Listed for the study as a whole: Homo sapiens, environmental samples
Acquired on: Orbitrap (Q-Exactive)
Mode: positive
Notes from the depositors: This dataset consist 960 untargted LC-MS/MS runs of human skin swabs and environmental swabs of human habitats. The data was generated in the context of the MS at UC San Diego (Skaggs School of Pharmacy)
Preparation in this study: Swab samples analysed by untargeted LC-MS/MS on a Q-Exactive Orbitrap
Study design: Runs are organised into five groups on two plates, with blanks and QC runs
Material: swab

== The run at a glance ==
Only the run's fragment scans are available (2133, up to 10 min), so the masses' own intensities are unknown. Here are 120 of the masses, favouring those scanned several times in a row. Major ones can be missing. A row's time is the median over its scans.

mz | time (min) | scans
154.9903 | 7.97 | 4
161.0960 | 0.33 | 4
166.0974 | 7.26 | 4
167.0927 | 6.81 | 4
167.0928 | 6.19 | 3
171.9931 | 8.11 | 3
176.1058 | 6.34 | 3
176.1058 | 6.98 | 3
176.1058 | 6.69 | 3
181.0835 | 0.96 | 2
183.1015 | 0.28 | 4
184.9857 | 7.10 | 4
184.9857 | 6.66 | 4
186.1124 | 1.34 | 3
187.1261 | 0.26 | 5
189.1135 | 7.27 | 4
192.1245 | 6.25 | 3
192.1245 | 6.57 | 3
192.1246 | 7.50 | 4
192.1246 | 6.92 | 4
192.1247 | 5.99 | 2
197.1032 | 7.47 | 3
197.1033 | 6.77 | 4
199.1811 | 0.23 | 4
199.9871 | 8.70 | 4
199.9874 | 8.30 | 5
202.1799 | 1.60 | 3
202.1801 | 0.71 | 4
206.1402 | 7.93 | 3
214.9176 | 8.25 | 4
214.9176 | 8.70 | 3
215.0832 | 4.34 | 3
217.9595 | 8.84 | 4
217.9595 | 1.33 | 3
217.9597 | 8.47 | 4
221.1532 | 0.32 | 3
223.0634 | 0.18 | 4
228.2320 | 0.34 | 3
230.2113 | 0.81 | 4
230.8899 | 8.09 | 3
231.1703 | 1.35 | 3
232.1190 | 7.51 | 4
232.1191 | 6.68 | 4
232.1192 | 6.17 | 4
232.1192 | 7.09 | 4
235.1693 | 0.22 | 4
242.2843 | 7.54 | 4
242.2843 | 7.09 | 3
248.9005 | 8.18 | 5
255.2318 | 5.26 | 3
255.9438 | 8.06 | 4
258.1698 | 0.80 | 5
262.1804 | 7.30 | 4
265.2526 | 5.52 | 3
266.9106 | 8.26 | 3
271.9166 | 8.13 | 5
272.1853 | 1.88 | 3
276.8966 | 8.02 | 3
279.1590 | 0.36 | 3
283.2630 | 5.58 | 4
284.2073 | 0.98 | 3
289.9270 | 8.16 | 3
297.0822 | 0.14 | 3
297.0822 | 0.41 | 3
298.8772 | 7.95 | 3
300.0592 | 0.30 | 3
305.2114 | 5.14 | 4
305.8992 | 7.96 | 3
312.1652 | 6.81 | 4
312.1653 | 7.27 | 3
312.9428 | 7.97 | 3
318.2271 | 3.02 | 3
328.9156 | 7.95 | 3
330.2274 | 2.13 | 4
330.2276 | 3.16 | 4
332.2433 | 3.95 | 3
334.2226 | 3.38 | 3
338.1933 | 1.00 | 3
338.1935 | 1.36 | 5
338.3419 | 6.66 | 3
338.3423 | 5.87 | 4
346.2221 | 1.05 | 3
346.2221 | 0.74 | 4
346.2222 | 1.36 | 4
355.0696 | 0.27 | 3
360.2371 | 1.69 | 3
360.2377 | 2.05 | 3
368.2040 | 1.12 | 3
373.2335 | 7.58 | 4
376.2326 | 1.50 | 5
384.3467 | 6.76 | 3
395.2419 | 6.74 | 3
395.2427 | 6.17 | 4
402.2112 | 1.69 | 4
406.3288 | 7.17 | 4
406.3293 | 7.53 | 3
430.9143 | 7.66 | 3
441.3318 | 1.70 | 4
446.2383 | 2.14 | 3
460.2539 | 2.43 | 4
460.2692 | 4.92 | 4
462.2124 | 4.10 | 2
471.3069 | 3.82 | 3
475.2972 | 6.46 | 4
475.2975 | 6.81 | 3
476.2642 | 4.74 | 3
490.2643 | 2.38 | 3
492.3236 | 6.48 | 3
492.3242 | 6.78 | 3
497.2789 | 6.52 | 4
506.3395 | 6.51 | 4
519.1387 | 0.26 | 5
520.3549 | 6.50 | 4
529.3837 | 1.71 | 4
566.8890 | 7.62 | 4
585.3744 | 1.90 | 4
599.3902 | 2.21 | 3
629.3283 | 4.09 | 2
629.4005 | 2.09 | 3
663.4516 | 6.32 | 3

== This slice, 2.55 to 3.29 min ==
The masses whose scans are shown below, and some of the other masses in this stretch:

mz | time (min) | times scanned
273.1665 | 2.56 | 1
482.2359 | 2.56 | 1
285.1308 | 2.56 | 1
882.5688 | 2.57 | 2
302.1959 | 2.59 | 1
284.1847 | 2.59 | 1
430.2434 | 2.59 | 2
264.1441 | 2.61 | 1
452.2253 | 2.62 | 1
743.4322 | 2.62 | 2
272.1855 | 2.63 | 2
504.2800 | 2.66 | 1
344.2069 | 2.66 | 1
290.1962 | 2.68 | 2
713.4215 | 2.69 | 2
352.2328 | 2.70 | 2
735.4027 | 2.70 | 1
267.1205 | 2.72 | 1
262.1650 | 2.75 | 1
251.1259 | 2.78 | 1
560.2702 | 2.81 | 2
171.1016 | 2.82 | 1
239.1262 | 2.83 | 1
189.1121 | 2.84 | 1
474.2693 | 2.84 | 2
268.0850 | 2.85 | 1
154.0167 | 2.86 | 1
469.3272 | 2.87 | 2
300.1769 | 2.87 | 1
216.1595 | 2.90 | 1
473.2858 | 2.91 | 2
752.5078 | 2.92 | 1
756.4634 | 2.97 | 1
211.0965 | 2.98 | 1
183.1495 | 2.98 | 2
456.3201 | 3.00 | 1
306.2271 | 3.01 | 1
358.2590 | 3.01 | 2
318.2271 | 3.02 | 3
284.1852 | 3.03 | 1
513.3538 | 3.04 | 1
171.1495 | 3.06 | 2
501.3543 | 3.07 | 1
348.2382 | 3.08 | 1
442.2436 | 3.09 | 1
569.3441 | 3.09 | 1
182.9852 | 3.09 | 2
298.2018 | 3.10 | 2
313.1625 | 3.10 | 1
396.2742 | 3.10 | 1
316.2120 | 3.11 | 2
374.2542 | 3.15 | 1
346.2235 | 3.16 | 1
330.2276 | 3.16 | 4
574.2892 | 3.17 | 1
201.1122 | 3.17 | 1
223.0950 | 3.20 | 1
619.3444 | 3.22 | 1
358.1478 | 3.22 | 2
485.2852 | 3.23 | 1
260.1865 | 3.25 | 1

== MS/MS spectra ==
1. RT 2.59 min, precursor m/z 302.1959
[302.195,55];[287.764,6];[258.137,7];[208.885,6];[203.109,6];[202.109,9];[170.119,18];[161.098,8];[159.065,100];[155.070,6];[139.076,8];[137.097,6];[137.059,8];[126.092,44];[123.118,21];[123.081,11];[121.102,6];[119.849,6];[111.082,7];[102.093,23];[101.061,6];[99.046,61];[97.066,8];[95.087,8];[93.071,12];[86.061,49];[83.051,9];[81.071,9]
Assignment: Ion formula probably C15H28NO5+. (p = 0.68).
Assigned peaks:
- m/z 302.195 C15H28NO5+ precursor
- m/z 170.119 C9H16NO2+
- m/z 159.065 C7H11O4+
- m/z 155.070 C8H11O3+
- m/z 139.076 C8H11O2+
- m/z 137.097 C9H13O+
- m/z 123.081 C8H11O+
- m/z 121.102 C9H13+
- m/z 101.061 C5H9O2+
- m/z 97.066 C6H9O+
- m/z 81.071 C6H9+

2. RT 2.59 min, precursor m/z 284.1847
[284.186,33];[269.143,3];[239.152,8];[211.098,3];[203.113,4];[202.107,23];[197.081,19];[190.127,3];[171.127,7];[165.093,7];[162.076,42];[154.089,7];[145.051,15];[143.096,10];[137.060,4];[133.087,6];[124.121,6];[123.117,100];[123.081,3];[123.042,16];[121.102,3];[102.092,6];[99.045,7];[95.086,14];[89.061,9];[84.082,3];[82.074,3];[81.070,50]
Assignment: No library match. Formula candidates: C15H26NO4+ 0.31. Small ions: 95.086 C7H11+, 81.070 C6H9+.

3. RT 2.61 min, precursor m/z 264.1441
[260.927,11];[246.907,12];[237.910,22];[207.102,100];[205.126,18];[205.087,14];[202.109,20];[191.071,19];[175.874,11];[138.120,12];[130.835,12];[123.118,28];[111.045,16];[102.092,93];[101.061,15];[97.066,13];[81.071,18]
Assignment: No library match. Formula: undetermined. Precursor loses C6H10O5 to 102.092. Small ions: 102.092 C5H12NO+.

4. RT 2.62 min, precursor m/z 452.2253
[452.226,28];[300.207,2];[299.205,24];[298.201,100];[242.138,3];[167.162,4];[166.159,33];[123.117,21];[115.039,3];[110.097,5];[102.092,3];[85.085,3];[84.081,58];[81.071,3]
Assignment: [M+Na]+ of C21H35NO8; best candidate, uncertain: COC(=O)CCC(=O)OCCN1C(C)(C)CC(OC(=O)CCC(=O)OC)CC1(C)C. (p = 0.52).
Assigned peaks:
- m/z 452.226 C21H35NNaO8+ precursor
- m/z 166.159 C11H20N+
- m/z 110.097 C7H12N+
- m/z 84.081 C5H10N+
Structure candidates for C21H35NO8 [M+Na]+, most likely first:
- COC(=O)CCC(=O)OCCN1C(C)(C)CC(OC(=O)CCC(=O)OC)CC1(C)C 52%
- other 48%

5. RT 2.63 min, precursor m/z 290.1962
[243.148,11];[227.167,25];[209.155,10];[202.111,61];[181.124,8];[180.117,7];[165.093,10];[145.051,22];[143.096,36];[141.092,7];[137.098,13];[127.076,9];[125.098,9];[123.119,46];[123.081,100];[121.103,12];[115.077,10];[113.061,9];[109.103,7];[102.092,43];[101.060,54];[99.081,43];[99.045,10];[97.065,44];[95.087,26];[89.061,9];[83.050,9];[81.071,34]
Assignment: C14H28NO5+; most likely C14H27NO5 as [M+H]+. No structure assigned. This scan alone may not settle the call. (p = 0.92).
Assigned peaks:
- m/z 209.155 C13H21O2+
- m/z 141.092 C8H13O2+
- m/z 127.076 C7H11O2+
- m/z 123.081 C8H11O+
- m/z 121.103 C9H13+
- m/z 113.061 C6H9O2+
- m/z 109.103 C8H13+
- m/z 102.092 C5H12NO+
- m/z 101.060 C5H9O2+
- m/z 99.081 C6H11O+
- m/z 99.045 C5H7O2+
- m/z 97.065 C6H9O+
- m/z 89.061 C4H9O2+
- m/z 83.050 C5H7O+

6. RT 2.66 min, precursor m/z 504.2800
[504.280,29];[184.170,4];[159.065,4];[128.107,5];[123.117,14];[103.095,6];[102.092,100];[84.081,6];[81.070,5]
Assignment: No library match. Formula candidates: C24H42NO10+ 0.82. Small ions: 102.092 C5H12NO+, 84.081 C5H10N+, 81.070 C6H9+.

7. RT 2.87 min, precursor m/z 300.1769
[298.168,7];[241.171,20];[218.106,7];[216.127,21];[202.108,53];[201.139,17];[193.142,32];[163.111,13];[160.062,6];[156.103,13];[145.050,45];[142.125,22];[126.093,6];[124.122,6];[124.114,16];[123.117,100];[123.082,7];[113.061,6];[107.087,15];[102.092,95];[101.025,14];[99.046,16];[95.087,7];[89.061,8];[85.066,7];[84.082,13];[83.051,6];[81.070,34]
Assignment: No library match. Formula: undetermined. Small ions: 102.092 C5H12NO+, 81.070 C6H9+.

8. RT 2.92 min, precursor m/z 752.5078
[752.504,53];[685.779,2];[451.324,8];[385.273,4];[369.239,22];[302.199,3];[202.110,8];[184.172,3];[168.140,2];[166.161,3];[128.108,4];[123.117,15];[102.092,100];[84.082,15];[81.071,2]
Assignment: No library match. Formula: undetermined. Small ions: 102.092 C5H12NO+, 84.082 C5H10N+.

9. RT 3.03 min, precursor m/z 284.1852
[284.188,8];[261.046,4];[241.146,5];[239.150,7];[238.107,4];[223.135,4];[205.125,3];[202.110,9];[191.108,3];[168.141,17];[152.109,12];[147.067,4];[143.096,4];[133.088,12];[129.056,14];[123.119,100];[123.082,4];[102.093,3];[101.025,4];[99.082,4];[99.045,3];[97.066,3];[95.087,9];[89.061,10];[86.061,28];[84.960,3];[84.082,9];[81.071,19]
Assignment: Ion formula probably C15H26NO4+. This ion alone may not settle the call. Much of the strong signal is not assigned to this ion.

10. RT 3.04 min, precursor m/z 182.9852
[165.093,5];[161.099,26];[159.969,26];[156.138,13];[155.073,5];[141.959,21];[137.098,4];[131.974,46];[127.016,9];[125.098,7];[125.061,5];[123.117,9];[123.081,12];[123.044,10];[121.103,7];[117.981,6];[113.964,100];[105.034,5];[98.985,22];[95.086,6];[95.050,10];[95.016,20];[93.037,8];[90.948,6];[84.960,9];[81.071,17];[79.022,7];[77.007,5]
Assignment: Reads as inorganic or metal-containing ion. (p = 0.80)

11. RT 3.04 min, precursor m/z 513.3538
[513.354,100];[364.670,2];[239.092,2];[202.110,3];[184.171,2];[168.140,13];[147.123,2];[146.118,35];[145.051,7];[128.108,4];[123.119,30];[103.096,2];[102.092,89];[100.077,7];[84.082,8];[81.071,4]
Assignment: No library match. Formula: undetermined. Small ions: 145.051 C7H5N4+, 102.092 C5H12NO+, 100.077 C5H10NO+.

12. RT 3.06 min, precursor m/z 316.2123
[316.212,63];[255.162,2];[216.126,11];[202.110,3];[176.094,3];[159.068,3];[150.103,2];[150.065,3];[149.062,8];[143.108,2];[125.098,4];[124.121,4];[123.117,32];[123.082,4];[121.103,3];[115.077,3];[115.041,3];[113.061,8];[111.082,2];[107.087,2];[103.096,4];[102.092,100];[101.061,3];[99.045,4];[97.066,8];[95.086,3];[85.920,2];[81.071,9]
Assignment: Ion formula probably C16H30NO5+. This scan alone may not settle the call. (p = 0.86).
Assigned peaks:
- m/z 316.212 C16H30NO5+ precursor
- m/z 123.082 C8H11O+
- m/z 102.092 C5H12NO+
- m/z 99.045 C5H7O2+

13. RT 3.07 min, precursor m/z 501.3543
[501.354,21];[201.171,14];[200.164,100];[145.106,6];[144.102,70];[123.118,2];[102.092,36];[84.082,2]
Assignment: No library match. Formula: undetermined. Small ions: 102.092 C5H12NO+.

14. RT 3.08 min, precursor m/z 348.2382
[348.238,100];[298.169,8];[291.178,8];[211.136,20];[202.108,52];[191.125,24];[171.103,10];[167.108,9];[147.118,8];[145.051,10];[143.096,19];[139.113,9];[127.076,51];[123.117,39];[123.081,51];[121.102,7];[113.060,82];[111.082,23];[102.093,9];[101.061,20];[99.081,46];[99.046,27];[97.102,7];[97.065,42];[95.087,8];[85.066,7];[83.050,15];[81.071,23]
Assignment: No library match. Formula candidates: C17H34NO6+ 0.39. Small ions: 147.118 C11H15+, 127.076 C7H11O2+, 123.081 C8H11O+, 121.102 C9H13+, 113.060 C6H9O2+, 99.081 C6H11O+, 97.065 C6H9O+.

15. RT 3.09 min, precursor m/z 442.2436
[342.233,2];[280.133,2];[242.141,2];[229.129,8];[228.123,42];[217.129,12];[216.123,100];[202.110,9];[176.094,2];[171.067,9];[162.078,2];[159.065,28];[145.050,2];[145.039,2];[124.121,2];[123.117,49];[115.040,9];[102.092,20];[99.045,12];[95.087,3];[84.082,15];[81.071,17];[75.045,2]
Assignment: Ion formula probably C22H36NO8+. This ion alone may not settle the call. (p = 0.60).
Assigned peaks:
- m/z 228.123 C11H18NO4+
- m/z 216.123 C10H18NO4+
- m/z 159.065 C7H11O4+
- m/z 102.092 C5H12NO+
- m/z 84.082 C5H10N+
- m/z 81.071 C6H9+

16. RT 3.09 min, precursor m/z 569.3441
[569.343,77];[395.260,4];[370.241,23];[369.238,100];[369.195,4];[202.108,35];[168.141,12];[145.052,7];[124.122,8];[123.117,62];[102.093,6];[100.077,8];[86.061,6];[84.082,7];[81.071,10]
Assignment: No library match. Formula: undetermined. Small ions: 145.052 C7H5N4+.

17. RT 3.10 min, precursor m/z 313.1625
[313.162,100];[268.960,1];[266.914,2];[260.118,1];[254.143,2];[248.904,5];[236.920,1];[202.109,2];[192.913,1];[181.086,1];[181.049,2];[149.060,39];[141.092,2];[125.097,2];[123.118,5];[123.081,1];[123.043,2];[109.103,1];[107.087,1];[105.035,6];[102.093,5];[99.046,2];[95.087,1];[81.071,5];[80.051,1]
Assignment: Ion formula probably C14H26NaO6+. The call may need more than this one scan. (p = 0.56).
Assigned peaks:
- m/z 313.162 C14H26NaO6+ precursor
- m/z 149.060 C9H9O2+
- m/z 141.092 C8H13O2+
- m/z 125.097 C8H13O+
- m/z 105.035 C7H5O+

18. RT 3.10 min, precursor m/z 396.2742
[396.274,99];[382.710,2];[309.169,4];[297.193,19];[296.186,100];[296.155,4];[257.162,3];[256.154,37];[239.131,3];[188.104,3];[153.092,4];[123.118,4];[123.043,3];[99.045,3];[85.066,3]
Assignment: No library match. Formula candidates: C22H38NO5+ 0.68. If C22H38NO5+: fragment formulas: 296.186 C16H26NO4+, 256.154 C13H22NO4+, 153.092 C9H13O2+.

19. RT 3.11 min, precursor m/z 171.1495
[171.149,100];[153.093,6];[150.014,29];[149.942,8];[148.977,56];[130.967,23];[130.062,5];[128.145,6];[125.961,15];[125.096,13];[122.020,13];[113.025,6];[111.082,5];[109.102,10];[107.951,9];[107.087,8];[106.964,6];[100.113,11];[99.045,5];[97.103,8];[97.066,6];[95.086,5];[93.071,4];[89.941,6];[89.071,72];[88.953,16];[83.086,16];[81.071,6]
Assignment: Ion formula probably C9H19N2O+.

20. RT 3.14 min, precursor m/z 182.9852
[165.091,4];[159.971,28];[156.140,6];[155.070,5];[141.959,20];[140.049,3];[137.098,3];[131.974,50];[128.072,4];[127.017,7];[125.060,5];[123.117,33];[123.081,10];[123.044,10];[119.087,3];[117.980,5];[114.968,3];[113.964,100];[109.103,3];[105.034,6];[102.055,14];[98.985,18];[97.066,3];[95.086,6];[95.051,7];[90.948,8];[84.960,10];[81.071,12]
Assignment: Reads as inorganic or metal-containing ion. (p = 0.80)

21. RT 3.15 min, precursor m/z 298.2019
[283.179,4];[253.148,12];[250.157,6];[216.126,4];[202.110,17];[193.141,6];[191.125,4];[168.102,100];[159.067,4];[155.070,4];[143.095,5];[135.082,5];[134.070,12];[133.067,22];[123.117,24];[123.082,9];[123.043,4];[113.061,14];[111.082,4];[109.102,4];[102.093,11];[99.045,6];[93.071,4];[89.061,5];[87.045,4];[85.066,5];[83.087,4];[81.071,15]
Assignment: Ion formula probably C16H28NO4+. (p = 0.81).
Assigned peaks:
- m/z 168.102 C9H14NO2+
- m/z 135.082 C9H11O+
- m/z 123.082 C8H11O+
- m/z 111.082 C7H11O+
- m/z 99.045 C5H7O2+
- m/z 85.066 C5H9O+

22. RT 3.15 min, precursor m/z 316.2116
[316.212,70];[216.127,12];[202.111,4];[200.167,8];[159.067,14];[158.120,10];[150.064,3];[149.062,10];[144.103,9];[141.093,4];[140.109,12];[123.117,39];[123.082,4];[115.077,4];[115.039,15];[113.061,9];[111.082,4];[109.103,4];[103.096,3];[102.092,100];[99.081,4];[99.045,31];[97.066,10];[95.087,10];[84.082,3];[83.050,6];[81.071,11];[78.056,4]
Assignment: Ion formula probably C16H30NO5+. (p = 0.79).
Assigned peaks:
- m/z 316.212 C16H30NO5+ precursor
- m/z 159.067 C10H9NO+•
- m/z 115.077 C6H11O2+
- m/z 115.039 C5H7O3+
- m/z 99.045 C5H7O2+
- m/z 83.050 C5H7O+

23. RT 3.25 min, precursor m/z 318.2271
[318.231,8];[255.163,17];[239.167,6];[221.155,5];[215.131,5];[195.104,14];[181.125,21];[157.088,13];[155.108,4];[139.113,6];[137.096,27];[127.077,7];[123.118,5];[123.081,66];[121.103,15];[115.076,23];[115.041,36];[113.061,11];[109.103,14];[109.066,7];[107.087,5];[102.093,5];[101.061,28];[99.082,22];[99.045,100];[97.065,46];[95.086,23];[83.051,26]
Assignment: Composition C16H32NO5+; not identified further. (p = 0.96). Class: Carboxylic acids and derivatives. This scan alone may not settle the call.
Assigned peaks:
- m/z 318.231 C16H32NO5+ precursor
- m/z 221.155 C14H21O2+
- m/z 155.108 C9H15O2+
- m/z 139.113 C9H15O+
- m/z 137.096 C9H13O+
- m/z 127.077 C7H11O2+
- m/z 123.081 C8H11O+
- m/z 115.076 C6H11O2+
- m/z 107.087 C8H11+
- m/z 102.093 C5H12NO+
- m/z 99.045 C5H7O2+
- m/z 97.065 C6H9O+
- m/z 95.086 C7H11+

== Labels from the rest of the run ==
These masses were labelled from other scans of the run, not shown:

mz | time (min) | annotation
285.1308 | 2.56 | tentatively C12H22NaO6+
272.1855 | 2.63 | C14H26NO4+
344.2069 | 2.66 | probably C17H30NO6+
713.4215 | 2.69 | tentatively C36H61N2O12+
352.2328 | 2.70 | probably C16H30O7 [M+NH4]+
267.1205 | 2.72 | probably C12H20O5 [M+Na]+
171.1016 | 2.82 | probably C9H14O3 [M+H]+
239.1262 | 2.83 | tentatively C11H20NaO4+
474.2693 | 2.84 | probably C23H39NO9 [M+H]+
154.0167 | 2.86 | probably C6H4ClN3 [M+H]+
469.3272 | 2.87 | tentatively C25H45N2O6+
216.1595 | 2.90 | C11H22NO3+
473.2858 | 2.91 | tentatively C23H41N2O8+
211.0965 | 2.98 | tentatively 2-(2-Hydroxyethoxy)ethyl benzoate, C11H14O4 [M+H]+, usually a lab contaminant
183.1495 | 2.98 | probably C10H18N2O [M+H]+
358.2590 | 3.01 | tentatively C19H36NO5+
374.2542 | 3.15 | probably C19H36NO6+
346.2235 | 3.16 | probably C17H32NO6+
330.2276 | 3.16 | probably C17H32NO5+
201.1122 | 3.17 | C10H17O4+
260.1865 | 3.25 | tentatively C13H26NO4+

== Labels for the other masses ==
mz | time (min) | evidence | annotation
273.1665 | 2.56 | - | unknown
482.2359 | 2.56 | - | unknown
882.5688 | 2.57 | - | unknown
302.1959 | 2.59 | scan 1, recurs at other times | tentatively C15H28NO5+ (perhaps background, or a peak's tail)
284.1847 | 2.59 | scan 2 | unknown
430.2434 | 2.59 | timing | probably [M+H]+ of the molecule that gives 452.2253 (C21H35NO8), usually a lab contaminant
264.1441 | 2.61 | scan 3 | unknown
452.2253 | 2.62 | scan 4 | tentatively COC(=O)CCC(=O)OCCN1C(C)(C)CC(OC(=O)CCC(=O)OC)CC1(C)C, C21H35NO8 [M+Na]+, usually a lab contaminant
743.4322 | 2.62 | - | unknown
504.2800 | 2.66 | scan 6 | unknown
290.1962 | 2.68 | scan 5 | probably C14H27NO5 [M+H]+
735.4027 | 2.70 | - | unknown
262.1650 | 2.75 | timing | probably [M+NH4]+ of the molecule that gives 267.1205 (C12H20O5)
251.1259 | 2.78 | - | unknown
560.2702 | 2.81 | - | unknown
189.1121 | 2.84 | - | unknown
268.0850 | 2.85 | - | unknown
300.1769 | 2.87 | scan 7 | unknown
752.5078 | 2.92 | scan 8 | unknown
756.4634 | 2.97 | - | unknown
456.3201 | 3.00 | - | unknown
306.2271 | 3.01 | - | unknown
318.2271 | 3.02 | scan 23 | probably C16H32NO5+
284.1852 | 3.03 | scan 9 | tentatively C15H26NO4+ (the spectrum may be mixed)
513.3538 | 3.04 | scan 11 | unknown
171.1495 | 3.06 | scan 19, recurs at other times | tentatively C9H19N2O+ (perhaps background, or a peak's tail)
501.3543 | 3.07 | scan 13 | unknown
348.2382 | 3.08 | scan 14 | unknown
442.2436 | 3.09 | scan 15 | tentatively C22H36NO8+
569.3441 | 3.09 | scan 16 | unknown
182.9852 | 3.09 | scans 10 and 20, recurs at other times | probably an inorganic or metal-containing ion (perhaps background, or a peak's tail)
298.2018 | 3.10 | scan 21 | tentatively C16H28NO4+
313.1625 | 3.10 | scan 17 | tentatively C14H26NaO6+
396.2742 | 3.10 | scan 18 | unknown
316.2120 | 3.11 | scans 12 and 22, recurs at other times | tentatively C16H30NO5+ (perhaps background, or a peak's tail)
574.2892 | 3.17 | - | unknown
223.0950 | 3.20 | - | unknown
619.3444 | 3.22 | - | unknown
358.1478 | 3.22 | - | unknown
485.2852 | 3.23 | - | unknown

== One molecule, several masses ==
- At 2.62 min, 2 masses probably come from one molecule, tentatively COC(=O)CCC(=O)OCCN1C(C)(C)CC(OC(=O)CCC(=O)OC)CC1(C)C (C21H35NO8), usually a lab contaminant: 452.2253 [M+Na]+ and 430.2434 [M+H]+.
- At 2.72 min, 2 masses probably come from one molecule, C12H20O5: 267.1205 [M+Na]+ and 262.1650 [M+NH4]+.